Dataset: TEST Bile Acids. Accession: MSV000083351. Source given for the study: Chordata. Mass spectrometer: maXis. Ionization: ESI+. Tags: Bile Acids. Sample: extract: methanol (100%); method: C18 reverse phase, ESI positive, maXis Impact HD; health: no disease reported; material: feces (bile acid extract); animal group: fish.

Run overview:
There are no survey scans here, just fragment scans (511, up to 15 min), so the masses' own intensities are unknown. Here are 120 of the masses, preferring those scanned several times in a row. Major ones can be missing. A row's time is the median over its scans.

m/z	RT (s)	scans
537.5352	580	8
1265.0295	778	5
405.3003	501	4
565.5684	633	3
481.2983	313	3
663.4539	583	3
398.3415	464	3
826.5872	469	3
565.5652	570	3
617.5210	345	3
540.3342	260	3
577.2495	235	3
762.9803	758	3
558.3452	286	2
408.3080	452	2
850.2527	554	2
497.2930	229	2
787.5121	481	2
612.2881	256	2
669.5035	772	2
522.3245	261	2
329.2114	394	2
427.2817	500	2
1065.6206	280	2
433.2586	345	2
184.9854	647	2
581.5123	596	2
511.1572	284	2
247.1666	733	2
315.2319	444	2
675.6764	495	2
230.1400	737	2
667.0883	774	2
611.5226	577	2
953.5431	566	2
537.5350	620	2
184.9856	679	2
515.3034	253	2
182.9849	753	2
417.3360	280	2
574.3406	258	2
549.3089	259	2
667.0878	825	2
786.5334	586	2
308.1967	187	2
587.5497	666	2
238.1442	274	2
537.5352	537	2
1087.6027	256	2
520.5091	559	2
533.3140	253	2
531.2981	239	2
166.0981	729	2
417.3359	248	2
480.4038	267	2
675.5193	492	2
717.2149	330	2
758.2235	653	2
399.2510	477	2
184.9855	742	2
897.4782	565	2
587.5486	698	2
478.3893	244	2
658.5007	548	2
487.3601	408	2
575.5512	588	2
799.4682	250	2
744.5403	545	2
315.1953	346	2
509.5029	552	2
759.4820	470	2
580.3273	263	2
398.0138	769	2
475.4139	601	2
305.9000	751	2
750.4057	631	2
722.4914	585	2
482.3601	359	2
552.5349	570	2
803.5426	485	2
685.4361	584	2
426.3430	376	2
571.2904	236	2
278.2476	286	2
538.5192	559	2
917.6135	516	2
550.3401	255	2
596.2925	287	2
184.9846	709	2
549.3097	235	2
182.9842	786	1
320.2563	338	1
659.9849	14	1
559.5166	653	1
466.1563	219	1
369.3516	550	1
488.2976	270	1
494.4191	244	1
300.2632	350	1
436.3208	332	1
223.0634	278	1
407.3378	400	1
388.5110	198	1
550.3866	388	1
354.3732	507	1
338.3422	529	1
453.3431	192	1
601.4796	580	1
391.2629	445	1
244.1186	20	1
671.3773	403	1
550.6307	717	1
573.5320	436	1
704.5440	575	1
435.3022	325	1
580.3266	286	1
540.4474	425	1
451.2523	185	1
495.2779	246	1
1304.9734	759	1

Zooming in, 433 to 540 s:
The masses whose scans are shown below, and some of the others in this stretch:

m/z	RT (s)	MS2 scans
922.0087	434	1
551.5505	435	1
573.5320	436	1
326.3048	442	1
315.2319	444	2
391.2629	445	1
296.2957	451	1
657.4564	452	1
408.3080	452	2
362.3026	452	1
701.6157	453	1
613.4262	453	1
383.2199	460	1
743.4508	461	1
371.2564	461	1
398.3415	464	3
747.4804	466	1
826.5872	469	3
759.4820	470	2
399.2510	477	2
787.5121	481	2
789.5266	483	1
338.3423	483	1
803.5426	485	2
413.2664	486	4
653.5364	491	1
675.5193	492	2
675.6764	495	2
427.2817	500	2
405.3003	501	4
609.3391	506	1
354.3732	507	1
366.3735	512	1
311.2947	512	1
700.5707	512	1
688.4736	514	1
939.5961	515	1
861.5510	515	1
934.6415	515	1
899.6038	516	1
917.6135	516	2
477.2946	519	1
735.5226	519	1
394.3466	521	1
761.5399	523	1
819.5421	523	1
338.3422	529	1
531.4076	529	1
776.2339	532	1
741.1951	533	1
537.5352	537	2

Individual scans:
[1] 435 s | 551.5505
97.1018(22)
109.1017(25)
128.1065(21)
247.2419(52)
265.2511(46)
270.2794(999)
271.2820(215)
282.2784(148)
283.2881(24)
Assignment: Ion formula C35H71N2O2+; adduct and structure open.

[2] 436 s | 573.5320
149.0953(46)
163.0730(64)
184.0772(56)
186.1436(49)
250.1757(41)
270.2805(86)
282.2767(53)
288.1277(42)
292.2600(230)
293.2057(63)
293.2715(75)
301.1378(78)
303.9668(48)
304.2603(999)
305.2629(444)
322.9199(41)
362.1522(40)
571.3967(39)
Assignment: C35H70N2NaO2+; most likely C35H70N2O2 as [M+Na]+. No structure assigned. Another ion of the same compound would help confirm this.

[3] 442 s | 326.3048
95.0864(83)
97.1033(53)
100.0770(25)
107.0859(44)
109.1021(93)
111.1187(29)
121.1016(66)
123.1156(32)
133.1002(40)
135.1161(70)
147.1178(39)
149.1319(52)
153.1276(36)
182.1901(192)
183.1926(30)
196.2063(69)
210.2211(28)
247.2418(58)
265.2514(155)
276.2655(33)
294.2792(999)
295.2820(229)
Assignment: C20H40NO2+; most likely C20H39NO2 as [M+H]+. No structure assigned.

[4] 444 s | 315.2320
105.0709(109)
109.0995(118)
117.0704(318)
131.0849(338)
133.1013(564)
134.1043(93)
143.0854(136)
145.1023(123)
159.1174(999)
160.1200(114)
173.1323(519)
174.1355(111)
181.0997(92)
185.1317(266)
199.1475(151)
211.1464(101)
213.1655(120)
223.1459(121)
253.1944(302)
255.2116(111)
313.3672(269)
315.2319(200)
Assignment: C21H31O2+; most likely C21H30O2 as [M+H]+. No structure assigned. Likely class: Prenol lipids.
Possible structures for C21H30O2 [M+H]+ (probability): 0.45 Methyl dehydroabietate, COC(=O)C1(C)CCCC2(C)c3ccc(C(C)C)cc3CCC12 | 0.55 something else

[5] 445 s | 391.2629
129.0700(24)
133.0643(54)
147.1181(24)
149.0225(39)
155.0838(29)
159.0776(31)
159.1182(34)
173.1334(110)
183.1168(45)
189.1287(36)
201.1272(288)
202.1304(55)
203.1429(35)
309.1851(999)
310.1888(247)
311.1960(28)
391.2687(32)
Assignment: C27H35O2+; most likely C27H34O2 as [M+H]+. No structure assigned.
Possible structures for C27H34O2 [M+H]+ (probability): 0.09 Cc1cc(Cc2cc(C)cc(C3CCCCC3)c2O)c(O)c(C2C=CCCC2)c1 (in silico) | 0.03 CC1=CC(=Cc2cc(C)c(O)c(C3CCCCC3)c2)C=C(C2CCCCC2)C1=O | 0.88 something else

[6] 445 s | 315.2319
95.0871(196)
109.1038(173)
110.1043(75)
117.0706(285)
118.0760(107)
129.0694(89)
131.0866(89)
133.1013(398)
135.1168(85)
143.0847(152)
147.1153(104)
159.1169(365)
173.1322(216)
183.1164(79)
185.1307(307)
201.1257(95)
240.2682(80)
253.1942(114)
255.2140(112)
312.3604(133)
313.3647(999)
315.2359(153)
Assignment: C21H31O2+; most likely C21H30O2 as [M+H]+. No structure assigned.

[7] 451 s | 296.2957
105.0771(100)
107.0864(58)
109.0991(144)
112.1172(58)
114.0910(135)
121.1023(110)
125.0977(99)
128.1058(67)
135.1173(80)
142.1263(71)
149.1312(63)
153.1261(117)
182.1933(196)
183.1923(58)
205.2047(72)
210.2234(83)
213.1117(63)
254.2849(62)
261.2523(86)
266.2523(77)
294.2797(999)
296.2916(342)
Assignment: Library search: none. Formula candidates: C19H38NO+, score 0.23.

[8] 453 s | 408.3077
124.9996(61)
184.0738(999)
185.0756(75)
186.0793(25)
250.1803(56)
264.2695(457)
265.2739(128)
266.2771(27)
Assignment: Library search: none. No formula scored well.

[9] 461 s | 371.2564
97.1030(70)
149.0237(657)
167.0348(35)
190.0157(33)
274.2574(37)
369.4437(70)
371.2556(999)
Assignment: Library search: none. Formula candidates: C24H35O3+, score 0.15.

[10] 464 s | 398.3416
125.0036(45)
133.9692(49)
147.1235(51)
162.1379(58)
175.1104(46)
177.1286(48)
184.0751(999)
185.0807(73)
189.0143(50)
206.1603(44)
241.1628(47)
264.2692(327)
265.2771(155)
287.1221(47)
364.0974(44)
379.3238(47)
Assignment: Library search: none. Formula candidates: C27H44NO+, score 0.82. Top candidate: [M+H]+ of C27H43NO.

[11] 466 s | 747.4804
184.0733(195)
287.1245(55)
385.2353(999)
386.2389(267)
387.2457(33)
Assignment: Ion formula C44H68NaO8+; adduct and structure open. Likely class: Benzene and substituted derivatives.

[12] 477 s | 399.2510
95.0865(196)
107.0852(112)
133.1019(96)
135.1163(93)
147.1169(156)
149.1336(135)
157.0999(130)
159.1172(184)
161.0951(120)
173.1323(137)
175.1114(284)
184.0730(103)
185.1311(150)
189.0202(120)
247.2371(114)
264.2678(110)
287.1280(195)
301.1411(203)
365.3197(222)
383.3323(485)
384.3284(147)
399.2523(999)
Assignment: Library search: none. No formula scored well. By mass alone: 173.1323 C13H17+, 159.1172 C12H15+, 147.1169 C11H15+, 135.1163 C10H15+, 107.0852 C8H11+.

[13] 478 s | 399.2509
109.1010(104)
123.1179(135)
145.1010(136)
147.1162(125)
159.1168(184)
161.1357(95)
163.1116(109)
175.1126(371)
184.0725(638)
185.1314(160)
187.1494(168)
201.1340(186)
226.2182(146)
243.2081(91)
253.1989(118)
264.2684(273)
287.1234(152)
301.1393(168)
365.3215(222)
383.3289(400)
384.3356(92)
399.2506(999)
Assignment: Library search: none. No formula scored well. By mass alone: 163.1116 C11H15O+, 159.1168 C12H15+, 147.1162 C11H15+, 145.1010 C11H13+, 109.1010 C8H13+.

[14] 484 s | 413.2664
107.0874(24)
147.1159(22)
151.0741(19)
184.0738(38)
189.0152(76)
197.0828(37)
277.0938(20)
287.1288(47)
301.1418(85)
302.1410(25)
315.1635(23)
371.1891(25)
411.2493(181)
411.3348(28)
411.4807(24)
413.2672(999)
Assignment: C24H38NaO4+; most likely C24H38O4 as [M+Na]+. No structure assigned.

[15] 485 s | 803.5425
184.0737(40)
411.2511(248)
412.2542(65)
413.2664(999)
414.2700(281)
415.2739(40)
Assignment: Appears at about the same time as scan 14, and together they fit one molecule, C24H38O4, as [M+Na]+ there and [2M+Na]+ here. The ion is then C48H76NaO8+.

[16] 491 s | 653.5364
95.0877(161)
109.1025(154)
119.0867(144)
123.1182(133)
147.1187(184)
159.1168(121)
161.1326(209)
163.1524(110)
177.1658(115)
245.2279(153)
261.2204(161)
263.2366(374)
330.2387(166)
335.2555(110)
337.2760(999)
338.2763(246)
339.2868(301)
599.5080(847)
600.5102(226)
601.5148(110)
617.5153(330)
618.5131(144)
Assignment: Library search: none. No formula scored well. Losses from the precursor: 2 H2O to 617.5153. By mass alone: 161.1326 C12H17+, 159.1168 C12H15+.

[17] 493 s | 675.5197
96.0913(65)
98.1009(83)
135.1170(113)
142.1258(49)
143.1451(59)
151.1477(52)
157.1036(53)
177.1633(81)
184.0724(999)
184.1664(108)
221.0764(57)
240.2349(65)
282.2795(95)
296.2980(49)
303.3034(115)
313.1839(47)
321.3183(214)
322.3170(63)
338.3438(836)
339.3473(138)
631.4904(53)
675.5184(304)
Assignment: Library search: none. No formula scored well. By mass alone: 151.1477 C11H19+, 135.1170 C10H15+.

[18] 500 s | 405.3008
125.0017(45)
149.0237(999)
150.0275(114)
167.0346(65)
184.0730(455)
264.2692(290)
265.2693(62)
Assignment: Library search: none. Formula candidates: C25H41O4+, score 0.59. Top candidate: [M+H]+ of C25H40O4.

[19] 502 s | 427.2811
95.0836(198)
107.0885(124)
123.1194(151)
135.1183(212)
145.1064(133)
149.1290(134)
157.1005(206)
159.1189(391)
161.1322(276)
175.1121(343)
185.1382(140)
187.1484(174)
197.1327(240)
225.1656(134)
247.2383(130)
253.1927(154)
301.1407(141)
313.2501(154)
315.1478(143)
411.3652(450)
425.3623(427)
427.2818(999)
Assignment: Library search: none. No formula scored well. By mass alone: 161.1322 C12H17+, 157.1005 C12H13+.

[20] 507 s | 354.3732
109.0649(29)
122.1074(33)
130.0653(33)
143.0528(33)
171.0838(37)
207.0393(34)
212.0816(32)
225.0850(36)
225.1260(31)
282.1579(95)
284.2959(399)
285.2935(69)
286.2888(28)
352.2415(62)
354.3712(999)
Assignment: Tentative composition C23H48NO+.

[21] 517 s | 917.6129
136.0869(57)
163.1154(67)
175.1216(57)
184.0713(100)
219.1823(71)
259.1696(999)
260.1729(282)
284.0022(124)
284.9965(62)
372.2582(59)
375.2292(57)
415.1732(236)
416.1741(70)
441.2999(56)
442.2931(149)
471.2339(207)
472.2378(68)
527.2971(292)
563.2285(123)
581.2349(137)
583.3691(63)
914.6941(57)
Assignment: Tentative composition C56H85O10+. A better scan would help confirm this.

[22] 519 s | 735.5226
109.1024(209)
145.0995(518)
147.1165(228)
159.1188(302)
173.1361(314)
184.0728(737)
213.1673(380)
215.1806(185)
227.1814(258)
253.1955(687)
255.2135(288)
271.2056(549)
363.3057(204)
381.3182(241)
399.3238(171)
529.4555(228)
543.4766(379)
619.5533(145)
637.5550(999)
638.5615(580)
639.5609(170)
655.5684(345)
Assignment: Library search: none. No formula scored well. By mass alone: 147.1165 C11H15+.

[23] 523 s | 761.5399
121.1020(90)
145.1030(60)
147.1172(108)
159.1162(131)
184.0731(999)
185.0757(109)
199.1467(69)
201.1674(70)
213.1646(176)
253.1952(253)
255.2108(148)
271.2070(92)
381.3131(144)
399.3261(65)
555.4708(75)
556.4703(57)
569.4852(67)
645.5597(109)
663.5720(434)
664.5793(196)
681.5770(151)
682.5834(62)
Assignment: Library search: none. No formula scored well. By mass alone: 159.1162 C12H15+, 147.1172 C11H15+.

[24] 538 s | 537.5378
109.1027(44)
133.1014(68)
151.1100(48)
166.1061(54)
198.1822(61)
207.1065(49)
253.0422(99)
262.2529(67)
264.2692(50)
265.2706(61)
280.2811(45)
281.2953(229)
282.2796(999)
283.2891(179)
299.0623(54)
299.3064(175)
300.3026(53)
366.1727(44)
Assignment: Tentatively N-[2-(hexadecanoylamino)ethyl]hexadecanamide, CCCCCCCCCCCCCCCC(=O)NCCNC(=O)CCCCCCCCCCCCCCC or a related isomer (C34H68N2O2, [M+H]+). Likely class: Fatty Acyls.

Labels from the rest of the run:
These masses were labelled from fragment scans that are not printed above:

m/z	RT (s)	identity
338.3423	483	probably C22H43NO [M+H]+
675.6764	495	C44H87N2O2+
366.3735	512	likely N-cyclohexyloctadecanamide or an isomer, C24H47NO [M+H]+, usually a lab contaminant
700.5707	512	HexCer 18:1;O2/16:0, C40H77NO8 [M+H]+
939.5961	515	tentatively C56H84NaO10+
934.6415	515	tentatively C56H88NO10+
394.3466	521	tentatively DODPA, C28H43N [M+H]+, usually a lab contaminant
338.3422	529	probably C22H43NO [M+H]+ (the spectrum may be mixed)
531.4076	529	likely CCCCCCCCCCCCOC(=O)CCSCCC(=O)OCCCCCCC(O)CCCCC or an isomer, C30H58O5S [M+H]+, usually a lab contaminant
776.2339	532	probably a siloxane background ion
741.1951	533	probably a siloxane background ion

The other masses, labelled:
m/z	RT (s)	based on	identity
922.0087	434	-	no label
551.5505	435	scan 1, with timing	probably [M+H]+ of the molecule that gives 573.5320 (C35H70N2O2)
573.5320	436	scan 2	probably C35H70N2O2 [M+Na]+
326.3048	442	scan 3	probably C20H39NO2 [M+H]+
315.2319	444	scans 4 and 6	probably C21H30O2 [M+H]+
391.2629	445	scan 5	probably C27H34O2 [M+H]+
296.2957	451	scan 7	no label
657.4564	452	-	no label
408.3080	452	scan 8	no label
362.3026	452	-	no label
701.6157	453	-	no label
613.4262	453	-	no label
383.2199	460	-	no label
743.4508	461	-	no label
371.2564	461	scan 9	no label
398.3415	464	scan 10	no label
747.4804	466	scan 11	C44H68NaO8+
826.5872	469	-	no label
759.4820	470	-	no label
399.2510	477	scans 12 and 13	no label
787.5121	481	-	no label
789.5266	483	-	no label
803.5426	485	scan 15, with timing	probably [2M+Na]+ of the molecule that gives 413.2664 (C24H38O4)
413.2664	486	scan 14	probably C24H38O4 [M+Na]+
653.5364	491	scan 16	no label
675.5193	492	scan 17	no label
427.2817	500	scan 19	no label
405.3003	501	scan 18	no label
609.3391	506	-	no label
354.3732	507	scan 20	tentatively C23H48NO+
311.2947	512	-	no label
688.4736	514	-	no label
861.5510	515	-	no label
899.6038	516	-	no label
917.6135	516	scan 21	tentatively C56H85O10+
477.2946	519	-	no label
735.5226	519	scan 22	no label
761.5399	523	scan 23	no label
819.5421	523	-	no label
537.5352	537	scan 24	tentatively N-[2-(hexadecanoylamino)ethyl]hexadecanamide or an isomer, C34H68N2O2 [M+H]+, usually a lab contaminant

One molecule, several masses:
- At 436 s, 2 masses probably come from one molecule, C35H70N2O2: 573.5320 [M+Na]+ and 551.5505 [M+H]+.
- At 486 s, 2 masses probably come from one molecule, C24H38O4: 413.2664 [M+Na]+ and 803.5426 [2M+Na]+.